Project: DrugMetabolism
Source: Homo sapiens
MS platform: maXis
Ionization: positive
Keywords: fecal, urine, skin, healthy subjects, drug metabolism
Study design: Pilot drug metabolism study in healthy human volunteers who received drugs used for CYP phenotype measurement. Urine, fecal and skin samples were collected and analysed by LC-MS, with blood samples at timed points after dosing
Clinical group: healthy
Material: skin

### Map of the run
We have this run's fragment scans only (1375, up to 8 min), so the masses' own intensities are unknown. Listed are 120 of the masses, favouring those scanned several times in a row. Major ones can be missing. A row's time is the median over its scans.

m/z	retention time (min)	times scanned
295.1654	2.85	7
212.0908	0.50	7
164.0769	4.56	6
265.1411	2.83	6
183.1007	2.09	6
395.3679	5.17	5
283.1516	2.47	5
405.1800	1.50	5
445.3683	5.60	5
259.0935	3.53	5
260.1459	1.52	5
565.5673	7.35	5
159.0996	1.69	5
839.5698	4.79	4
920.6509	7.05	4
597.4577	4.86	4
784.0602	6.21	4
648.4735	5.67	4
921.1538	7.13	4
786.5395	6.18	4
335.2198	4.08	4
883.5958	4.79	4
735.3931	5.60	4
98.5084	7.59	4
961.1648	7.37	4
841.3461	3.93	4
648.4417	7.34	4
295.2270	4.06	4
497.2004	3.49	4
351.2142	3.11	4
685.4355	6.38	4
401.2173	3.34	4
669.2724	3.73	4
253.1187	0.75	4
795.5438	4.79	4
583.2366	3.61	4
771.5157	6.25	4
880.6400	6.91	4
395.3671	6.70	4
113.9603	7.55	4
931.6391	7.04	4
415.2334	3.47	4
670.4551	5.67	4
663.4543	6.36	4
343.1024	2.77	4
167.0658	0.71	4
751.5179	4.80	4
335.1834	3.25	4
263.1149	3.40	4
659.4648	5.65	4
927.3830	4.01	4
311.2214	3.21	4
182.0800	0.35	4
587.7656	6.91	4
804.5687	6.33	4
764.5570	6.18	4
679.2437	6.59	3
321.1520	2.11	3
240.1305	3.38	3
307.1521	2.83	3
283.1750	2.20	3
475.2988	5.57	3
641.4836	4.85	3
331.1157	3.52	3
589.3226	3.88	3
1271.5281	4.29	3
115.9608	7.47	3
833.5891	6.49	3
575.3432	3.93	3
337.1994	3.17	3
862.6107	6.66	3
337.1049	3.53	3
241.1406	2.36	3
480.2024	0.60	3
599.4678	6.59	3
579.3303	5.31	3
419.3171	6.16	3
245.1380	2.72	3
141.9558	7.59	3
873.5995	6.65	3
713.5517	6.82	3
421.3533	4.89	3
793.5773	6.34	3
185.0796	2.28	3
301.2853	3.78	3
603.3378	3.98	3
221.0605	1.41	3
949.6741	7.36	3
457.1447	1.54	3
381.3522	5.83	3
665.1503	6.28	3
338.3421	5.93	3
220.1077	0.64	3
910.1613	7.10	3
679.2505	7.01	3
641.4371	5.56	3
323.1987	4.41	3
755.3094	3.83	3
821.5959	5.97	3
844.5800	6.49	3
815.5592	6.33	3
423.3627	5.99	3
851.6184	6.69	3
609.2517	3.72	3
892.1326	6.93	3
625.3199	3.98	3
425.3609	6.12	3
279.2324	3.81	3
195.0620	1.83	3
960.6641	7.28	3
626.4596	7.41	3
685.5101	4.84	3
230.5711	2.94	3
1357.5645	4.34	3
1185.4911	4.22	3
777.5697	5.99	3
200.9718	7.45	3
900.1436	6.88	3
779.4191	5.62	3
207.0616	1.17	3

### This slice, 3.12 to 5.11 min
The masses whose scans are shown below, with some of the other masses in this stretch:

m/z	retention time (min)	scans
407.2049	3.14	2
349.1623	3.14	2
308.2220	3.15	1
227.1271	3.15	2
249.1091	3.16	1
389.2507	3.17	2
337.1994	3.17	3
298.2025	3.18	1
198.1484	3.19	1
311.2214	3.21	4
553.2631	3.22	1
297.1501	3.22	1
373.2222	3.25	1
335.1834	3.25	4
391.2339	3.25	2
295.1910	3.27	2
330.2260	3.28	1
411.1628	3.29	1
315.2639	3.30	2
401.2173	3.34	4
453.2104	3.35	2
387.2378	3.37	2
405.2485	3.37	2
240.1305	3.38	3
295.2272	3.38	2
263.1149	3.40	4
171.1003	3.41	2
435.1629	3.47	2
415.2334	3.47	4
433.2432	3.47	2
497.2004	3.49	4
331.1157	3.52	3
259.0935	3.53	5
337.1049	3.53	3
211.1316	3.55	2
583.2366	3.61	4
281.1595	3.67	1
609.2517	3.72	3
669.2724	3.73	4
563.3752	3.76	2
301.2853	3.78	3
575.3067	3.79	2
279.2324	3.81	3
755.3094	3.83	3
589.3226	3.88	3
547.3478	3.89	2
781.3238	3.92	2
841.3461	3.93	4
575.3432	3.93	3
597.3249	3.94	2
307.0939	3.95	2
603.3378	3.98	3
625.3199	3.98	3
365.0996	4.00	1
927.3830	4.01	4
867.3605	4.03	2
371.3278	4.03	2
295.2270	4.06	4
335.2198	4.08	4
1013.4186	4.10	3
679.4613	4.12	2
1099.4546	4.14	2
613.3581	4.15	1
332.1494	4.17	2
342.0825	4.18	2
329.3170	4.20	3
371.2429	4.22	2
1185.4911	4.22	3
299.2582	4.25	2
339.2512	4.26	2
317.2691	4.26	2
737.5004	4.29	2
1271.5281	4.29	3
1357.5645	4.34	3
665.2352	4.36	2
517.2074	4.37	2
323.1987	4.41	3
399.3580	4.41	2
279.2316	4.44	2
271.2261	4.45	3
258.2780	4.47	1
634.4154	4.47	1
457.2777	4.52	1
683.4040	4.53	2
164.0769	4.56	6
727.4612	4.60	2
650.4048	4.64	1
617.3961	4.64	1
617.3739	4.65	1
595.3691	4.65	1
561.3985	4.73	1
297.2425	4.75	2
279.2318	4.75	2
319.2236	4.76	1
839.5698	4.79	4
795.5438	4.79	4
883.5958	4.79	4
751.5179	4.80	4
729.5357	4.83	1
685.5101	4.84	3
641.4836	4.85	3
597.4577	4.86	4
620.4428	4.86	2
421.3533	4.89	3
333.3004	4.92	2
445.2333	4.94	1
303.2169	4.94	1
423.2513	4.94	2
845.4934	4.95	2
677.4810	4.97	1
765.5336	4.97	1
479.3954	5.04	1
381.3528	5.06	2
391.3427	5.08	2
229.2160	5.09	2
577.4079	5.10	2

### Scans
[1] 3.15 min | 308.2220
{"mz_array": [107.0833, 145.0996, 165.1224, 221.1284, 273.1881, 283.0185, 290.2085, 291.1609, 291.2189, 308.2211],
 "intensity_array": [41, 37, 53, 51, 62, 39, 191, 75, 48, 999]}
Precursor loses H2O to 290.2085. Best ion formula, uncertain: C18H30NO3+.

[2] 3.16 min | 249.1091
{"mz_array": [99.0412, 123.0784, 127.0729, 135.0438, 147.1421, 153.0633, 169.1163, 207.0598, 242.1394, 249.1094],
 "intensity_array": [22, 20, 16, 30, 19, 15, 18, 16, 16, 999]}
Precursor loses C3H6 to 207.0598. Best ion formula, uncertain: C12H18NaO4+.

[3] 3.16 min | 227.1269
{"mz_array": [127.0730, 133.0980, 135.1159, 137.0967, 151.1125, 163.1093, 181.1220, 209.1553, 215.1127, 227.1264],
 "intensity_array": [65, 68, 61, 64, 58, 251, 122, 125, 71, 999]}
Precursor loses CH2O2 to 181.1220, CH2O2 + H2O to 163.1093. Best ion formula, uncertain: C12H19O4+.

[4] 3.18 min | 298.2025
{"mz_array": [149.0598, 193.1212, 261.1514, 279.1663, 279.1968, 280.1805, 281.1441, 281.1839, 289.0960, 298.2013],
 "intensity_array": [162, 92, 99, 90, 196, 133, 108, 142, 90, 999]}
Best ion formula, uncertain: C16H28NO4+. This scan alone may not settle the call.

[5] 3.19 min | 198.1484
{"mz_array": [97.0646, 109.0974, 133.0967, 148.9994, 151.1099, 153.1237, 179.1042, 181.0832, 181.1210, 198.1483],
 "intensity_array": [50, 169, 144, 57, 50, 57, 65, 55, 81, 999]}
Precursor loses NH3 to 181.1210. Best ion formula, uncertain: C11H20NO2+.

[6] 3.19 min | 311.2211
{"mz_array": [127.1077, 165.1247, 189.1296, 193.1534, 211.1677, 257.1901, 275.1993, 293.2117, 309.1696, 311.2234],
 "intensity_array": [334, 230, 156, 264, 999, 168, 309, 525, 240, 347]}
Precursor loses H2O to 293.2117, 2 H2O to 275.1993, 3 H2O to 257.1901. Best ion formula, uncertain: C18H31O4+.

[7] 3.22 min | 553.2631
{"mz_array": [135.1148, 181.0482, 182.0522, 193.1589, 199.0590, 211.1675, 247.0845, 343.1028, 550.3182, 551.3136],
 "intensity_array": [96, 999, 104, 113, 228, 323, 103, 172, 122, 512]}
Best ion formula, uncertain: C28H41O11+.
Structure candidates for C28H40O11 [M+H]+, most likely first:
  15% CC(C=CC1(O)C(C)CC(O)CC1(C)C)OC1OC(COC(=O)C=Cc2ccc(O)c(O)c2)C(O)C(O)C1O
  85% not listed

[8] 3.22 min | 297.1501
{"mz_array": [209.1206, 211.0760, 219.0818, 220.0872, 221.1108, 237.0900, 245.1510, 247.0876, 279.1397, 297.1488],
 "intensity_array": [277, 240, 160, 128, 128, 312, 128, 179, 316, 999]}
Precursor loses H2O to 279.1397. Best ion formula, uncertain: C19H21O3+. This scan alone may not settle the call.

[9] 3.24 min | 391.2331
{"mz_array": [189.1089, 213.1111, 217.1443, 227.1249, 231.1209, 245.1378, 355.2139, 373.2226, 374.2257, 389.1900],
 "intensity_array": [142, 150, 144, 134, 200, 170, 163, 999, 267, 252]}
Precursor loses H2O to 373.2226. Best ion formula, uncertain: C19H35O8+.

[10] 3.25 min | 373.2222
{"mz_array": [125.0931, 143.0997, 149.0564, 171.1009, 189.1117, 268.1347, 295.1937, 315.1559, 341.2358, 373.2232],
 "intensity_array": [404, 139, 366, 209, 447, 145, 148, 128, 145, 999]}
The ion is C19H33O7+. Another ion of the same compound would help confirm this.

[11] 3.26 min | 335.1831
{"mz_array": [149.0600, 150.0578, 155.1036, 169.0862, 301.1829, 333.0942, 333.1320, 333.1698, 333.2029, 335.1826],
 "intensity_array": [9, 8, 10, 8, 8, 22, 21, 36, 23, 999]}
Best ion formula, uncertain: C17H28NaO5+. Another ion of the same compound would help confirm this.

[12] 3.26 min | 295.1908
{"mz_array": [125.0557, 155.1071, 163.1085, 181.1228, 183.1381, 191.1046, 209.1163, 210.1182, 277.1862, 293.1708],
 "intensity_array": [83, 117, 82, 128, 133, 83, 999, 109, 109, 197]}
Best ion formula, uncertain: C17H27O4+.

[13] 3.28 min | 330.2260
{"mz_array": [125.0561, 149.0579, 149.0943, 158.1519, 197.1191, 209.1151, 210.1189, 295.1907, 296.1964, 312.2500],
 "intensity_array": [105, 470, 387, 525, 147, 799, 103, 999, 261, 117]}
Best ion formula, uncertain: C17H32NO5+.

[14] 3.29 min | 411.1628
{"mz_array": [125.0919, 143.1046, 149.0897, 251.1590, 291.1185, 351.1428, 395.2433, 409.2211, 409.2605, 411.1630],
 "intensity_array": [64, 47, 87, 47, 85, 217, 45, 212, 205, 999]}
Precursor loses C2H4O2 to 351.1428. Best ion formula, uncertain: C18H28NaO9+. This scan alone may not settle the call.

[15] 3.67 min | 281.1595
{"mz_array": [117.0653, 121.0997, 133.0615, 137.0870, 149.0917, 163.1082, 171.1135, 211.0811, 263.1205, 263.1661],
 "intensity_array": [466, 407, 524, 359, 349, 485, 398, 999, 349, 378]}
Candidate ion formulas, none certain: C13H21N4O3+, score 0.12. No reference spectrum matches.

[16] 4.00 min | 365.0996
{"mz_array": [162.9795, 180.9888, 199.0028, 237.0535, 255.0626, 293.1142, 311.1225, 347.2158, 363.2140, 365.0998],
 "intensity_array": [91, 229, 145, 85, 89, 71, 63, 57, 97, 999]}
Best ion formula, uncertain: C19H18NaO6+.

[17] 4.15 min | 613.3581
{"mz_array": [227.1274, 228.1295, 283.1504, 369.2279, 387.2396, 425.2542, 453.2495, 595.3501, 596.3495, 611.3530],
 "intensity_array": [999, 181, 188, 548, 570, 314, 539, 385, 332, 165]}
Candidate ion formulas, none certain: C39H47F2N2O2+, score 0.84; C31H50N4NaO7+, score 0.10. If right, neutral C39H46F2N2O2, [M+H]+. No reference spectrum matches.

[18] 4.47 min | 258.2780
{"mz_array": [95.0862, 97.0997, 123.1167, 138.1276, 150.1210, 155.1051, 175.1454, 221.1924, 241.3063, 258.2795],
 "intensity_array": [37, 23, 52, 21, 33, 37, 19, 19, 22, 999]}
Best ion formula, uncertain: C16H36NO+. This scan alone may not settle the call.

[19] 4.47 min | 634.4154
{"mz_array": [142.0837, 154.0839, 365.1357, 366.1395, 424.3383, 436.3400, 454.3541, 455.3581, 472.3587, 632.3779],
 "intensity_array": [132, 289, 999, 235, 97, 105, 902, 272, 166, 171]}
Precursor loses C6H10O5 to 472.3587, C6H12O6 to 454.3541. No confident formula. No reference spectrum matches.

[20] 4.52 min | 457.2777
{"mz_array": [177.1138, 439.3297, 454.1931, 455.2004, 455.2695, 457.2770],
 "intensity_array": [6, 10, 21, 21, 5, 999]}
Best ion formula, uncertain: C22H42NaO8+. Another ion of the same compound would help confirm this.

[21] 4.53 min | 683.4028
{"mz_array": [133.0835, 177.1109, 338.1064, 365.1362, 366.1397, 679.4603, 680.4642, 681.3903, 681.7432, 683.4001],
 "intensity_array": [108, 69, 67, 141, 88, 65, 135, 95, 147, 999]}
Best ion formula, uncertain: C42H55N2O6+. Another ion of the same compound would help confirm this.

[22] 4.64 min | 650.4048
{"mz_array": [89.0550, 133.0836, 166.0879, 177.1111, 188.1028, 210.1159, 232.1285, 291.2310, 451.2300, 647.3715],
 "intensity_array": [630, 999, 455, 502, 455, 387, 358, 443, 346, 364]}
No confident formula. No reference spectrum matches.

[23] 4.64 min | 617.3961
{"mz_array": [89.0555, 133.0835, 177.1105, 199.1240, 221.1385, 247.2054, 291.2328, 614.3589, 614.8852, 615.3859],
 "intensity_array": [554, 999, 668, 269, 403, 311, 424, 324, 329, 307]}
No confident formula. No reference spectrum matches.

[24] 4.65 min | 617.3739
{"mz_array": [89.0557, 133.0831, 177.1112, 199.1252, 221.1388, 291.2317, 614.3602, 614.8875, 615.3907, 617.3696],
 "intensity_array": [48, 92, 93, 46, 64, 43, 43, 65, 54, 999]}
Best ion formula, uncertain: C28H57O14+. This scan alone may not settle the call.

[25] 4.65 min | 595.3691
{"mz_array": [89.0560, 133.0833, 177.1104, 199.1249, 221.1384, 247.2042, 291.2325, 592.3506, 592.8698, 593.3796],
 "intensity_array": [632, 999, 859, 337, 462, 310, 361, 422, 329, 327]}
No confident formula. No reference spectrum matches.

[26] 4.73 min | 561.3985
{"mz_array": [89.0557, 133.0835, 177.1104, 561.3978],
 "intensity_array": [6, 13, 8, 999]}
Best ion formula, uncertain: C28H58NaO9+.

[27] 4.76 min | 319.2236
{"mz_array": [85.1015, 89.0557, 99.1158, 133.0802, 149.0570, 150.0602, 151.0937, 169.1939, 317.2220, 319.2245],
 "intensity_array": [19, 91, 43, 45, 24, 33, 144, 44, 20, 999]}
By mass alone: 169.1939 C12H25+, 99.1158 C7H15+, 85.1015 C6H13+. No confident formula. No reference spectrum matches.

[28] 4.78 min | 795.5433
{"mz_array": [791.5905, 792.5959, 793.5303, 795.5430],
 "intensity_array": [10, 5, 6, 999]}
Best ion formula, uncertain: C39H80NaO14+. Another ion of the same compound would help confirm this.

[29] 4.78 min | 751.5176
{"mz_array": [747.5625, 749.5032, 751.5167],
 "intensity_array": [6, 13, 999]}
The ion is C37H76NaO13+. Another ion of the same compound would help confirm this.

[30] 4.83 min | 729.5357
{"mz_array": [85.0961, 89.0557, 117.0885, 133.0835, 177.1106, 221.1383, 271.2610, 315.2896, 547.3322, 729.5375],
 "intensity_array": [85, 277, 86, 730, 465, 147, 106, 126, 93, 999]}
The ion is C37H77O13+.

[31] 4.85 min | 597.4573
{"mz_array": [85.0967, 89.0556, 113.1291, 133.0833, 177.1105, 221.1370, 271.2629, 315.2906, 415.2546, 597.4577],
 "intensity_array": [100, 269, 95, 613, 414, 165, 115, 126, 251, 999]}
Likely formula C31H64O10 ([M+H]+, ion C31H65O10+).

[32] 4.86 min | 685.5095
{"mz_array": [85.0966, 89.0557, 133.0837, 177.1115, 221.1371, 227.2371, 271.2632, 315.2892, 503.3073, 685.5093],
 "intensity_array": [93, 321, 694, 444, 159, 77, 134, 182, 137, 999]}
Tentatively CCCCCCCCCCCCCOCCOCCOCCOCCOCCOCCOCCOCCOCCOCCOCCO or a related isomer (C35H72O12, [M+H]+). Class: Organooxygen compounds.
Structure candidates for C35H72O12 [M+H]+, most likely first:
  37% CCCCCCCCCCCCCOCCOCCOCCOCCOCCOCCOCCOCCOCCOCCOCCO
  4% CC(C)CCCCCCCCCCOCCOCCOCCOCCOCCOCCOCCOCCOCCOCCOCCO
  59% not listed

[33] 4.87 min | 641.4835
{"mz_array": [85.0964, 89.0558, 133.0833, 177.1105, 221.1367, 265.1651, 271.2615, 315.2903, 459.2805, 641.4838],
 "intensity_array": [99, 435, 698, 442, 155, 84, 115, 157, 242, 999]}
The ion is C33H69O11+.

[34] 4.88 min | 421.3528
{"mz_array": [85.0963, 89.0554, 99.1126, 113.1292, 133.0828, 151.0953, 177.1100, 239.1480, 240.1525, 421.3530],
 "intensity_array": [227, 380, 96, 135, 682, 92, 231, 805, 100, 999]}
The ion is C23H49O6+. This scan alone may not settle the call.

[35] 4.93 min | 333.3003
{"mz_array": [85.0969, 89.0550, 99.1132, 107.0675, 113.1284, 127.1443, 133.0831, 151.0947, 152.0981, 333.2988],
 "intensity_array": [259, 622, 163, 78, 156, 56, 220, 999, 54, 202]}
Best ion formula, uncertain: C19H41O4+. This scan alone may not settle the call. Some main peaks are unassigned, so the spectrum may be mixed.

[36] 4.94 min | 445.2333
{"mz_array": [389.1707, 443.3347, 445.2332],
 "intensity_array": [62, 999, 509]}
Best ion formula, uncertain: C20H39NaO7P+. Some main peaks are unassigned, so the spectrum may be mixed.

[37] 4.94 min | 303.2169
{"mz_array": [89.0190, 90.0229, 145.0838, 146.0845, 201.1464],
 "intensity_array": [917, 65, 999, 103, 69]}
The ion is C16H31O5+. This scan alone may not settle the call. Some main peaks are unassigned, so the spectrum may be mixed.

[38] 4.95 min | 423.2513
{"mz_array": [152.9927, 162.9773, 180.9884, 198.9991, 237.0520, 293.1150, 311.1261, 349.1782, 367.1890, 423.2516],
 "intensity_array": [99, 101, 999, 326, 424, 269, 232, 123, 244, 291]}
Precursor loses C4H8 to 367.1890. [M+H]+ of C20H39O7P, probably dibutyl 2-dibutoxyphosphorylbutanedioate, CCCCOC(=O)CC(C(=O)OCCCC)P(=O)(OCCCC)OCCCC.
Structure candidates for C20H39O7P [M+H]+, most likely first:
  76% dibutyl 2-dibutoxyphosphorylbutanedioate, CCCCOC(=O)CC(C(=O)OCCCC)P(=O)(OCCCC)OCCCC
  24% not listed

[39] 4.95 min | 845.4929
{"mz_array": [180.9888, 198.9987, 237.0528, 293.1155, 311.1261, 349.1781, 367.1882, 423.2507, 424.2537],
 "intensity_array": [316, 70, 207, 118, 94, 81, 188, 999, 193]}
Elutes with scan 38, and together they fit one molecule, C20H39O7P, as [M+H]+ there and [2M+H]+ here. That would make the ion C40H79O14P2+.

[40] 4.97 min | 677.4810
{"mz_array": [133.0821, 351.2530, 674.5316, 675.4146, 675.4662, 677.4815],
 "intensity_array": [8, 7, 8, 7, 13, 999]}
The ion is C34H70NaO11+. Another ion of the same compound would help confirm this.

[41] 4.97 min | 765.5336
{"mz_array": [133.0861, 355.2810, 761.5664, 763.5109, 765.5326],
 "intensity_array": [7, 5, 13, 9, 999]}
Best ion formula, uncertain: C42H79NaO8P+. Another ion of the same compound would help confirm this.

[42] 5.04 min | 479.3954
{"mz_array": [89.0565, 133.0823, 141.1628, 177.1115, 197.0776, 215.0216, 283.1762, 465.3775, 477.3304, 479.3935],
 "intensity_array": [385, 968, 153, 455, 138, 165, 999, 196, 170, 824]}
Best ion formula, uncertain: C26H55O7+.

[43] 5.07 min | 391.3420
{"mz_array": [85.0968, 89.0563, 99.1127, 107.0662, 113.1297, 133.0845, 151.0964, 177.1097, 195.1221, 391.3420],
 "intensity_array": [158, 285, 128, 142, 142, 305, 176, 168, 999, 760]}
Likely formula C22H46O5 ([M+H]+, ion C22H47O5+). This scan alone may not settle the call.
Structure candidates for C22H46O5 [M+H]+, most likely first:
  28% 2-[2-[2-(2-tetradecoxyethoxy)ethoxy]ethoxy]ethanol, CCCCCCCCCCCCCCOCCOCCOCCOCCO
  5% 2-[2-[2-(2-tetradecan-6-yloxyethoxy)ethoxy]ethoxy]ethanol, CCCCCCCCC(CCCCC)OCCOCCOCCOCCO
  3% 2-[2-[2-(2-tetradecan-7-yloxyethoxy)ethoxy]ethoxy]ethanol, CCCCCCCC(CCCCCC)OCCOCCOCCOCCO
  64% not listed

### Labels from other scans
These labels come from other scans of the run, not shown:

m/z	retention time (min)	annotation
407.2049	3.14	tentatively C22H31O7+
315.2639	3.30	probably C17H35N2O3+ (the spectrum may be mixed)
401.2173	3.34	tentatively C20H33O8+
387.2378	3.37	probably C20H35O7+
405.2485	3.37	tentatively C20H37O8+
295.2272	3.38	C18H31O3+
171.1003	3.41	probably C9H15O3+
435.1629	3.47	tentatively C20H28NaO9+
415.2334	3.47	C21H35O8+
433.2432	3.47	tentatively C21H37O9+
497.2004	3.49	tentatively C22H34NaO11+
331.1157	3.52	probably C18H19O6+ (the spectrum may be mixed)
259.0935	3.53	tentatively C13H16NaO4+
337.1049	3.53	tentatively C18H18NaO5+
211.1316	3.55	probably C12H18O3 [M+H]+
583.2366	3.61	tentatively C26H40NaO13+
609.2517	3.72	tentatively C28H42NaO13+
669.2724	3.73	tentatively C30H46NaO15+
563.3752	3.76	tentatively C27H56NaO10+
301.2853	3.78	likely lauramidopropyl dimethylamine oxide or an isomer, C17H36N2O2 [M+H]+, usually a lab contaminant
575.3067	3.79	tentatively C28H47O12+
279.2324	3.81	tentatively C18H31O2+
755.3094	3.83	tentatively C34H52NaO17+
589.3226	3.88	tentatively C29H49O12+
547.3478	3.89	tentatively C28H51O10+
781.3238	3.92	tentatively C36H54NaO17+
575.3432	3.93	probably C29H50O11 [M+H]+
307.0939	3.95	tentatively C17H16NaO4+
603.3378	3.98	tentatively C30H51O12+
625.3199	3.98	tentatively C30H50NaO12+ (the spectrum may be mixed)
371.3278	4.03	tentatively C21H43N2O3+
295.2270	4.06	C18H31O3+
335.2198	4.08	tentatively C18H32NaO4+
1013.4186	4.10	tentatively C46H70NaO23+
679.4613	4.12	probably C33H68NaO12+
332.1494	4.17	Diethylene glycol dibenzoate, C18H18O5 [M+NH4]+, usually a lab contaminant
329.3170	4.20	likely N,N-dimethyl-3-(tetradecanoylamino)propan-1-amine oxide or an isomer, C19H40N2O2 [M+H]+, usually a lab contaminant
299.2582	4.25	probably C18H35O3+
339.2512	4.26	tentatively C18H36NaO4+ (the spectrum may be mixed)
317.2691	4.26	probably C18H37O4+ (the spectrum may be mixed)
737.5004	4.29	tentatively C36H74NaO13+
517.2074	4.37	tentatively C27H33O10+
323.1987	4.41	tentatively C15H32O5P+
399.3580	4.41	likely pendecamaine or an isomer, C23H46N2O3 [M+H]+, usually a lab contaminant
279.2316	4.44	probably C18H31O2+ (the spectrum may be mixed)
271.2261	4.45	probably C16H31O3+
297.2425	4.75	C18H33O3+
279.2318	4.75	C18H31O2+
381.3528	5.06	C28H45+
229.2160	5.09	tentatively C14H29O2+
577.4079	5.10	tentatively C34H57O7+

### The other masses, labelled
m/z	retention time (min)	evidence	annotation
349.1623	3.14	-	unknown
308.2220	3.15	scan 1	tentatively C18H30NO3+
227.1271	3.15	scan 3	tentatively C12H19O4+
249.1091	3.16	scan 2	tentatively C12H18NaO4+
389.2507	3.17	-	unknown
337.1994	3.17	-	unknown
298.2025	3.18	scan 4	tentatively C16H28NO4+
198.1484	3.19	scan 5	tentatively C11H20NO2+
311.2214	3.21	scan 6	tentatively C18H31O4+
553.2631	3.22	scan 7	tentatively C28H41O11+
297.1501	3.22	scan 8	tentatively C19H21O3+
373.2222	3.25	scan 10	probably C19H33O7+
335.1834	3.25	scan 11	tentatively C17H28NaO5+
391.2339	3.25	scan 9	tentatively C19H35O8+
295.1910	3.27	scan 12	tentatively C17H27O4+
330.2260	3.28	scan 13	tentatively C17H32NO5+
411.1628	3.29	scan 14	tentatively C18H28NaO9+
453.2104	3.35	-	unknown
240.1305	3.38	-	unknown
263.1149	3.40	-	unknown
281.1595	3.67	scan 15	unknown
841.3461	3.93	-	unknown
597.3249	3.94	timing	probably [M+Na]+ of the molecule that gives 575.3432 (C29H50O11)
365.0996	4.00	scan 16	tentatively C19H18NaO6+
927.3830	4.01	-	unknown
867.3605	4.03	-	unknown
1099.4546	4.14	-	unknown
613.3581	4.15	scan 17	unknown
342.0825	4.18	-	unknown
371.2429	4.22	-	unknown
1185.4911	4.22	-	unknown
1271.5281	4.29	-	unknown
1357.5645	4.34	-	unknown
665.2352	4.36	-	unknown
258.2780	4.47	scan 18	tentatively C16H36NO+
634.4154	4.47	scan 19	unknown
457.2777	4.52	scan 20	tentatively C22H42NaO8+
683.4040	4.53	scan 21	tentatively C42H55N2O6+
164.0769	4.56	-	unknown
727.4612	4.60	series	likely an ethoxylated polymer, one of a series 44.026 Da apart in neutral mass
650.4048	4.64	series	likely an ethoxylated polymer, one of a series 44.026 Da apart in neutral mass
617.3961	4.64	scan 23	unknown
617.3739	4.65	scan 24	tentatively C28H57O14+
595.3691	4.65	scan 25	unknown
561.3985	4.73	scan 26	tentatively C28H58NaO9+
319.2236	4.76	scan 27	unknown
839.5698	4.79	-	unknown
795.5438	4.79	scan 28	tentatively C39H80NaO14+
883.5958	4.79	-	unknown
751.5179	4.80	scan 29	probably C37H76NaO13+
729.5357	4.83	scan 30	probably C37H77O13+
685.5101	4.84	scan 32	tentatively CCCCCCCCCCCCCOCCOCCOCCOCCOCCOCCOCCOCCOCCOCCOCCO or an isomer, C35H72O12 [M+H]+, usually a lab contaminant
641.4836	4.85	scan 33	probably C33H69O11+
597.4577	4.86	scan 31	probably C31H64O10 [M+H]+
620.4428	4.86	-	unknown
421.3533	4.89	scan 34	probably C23H49O6+
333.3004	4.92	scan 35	tentatively C19H41O4+ (the spectrum may be mixed)
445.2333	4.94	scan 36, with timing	probably [M+Na]+ of the molecule that gives 423.2513 (likely dibutyl 2-dibutoxyphosphorylbutanedioate), usually a lab contaminant
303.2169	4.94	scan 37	probably C16H31O5+ (the spectrum may be mixed)
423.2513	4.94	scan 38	likely dibutyl 2-dibutoxyphosphorylbutanedioate, C20H39O7P [M+H]+, usually a lab contaminant
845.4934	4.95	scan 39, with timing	probably [2M+H]+ of the molecule that gives 423.2513 (likely dibutyl 2-dibutoxyphosphorylbutanedioate), usually a lab contaminant
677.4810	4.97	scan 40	probably C34H70NaO11+
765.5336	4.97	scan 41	tentatively C42H79NaO8P+
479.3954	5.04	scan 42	tentatively C26H55O7+
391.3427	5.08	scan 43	probably C22H46O5 [M+H]+

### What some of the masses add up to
- At 3.93 min, 2 masses probably come from one molecule, C29H50O11: 575.3432 [M+H]+ and 597.3249 [M+Na]+.
- At 4.94 min, 3 masses probably come from one molecule, likely dibutyl 2-dibutoxyphosphorylbutanedioate (C20H39O7P), usually a lab contaminant: 423.2513 [M+H]+, 445.2333 [M+Na]+ and 845.4934 [2M+H]+.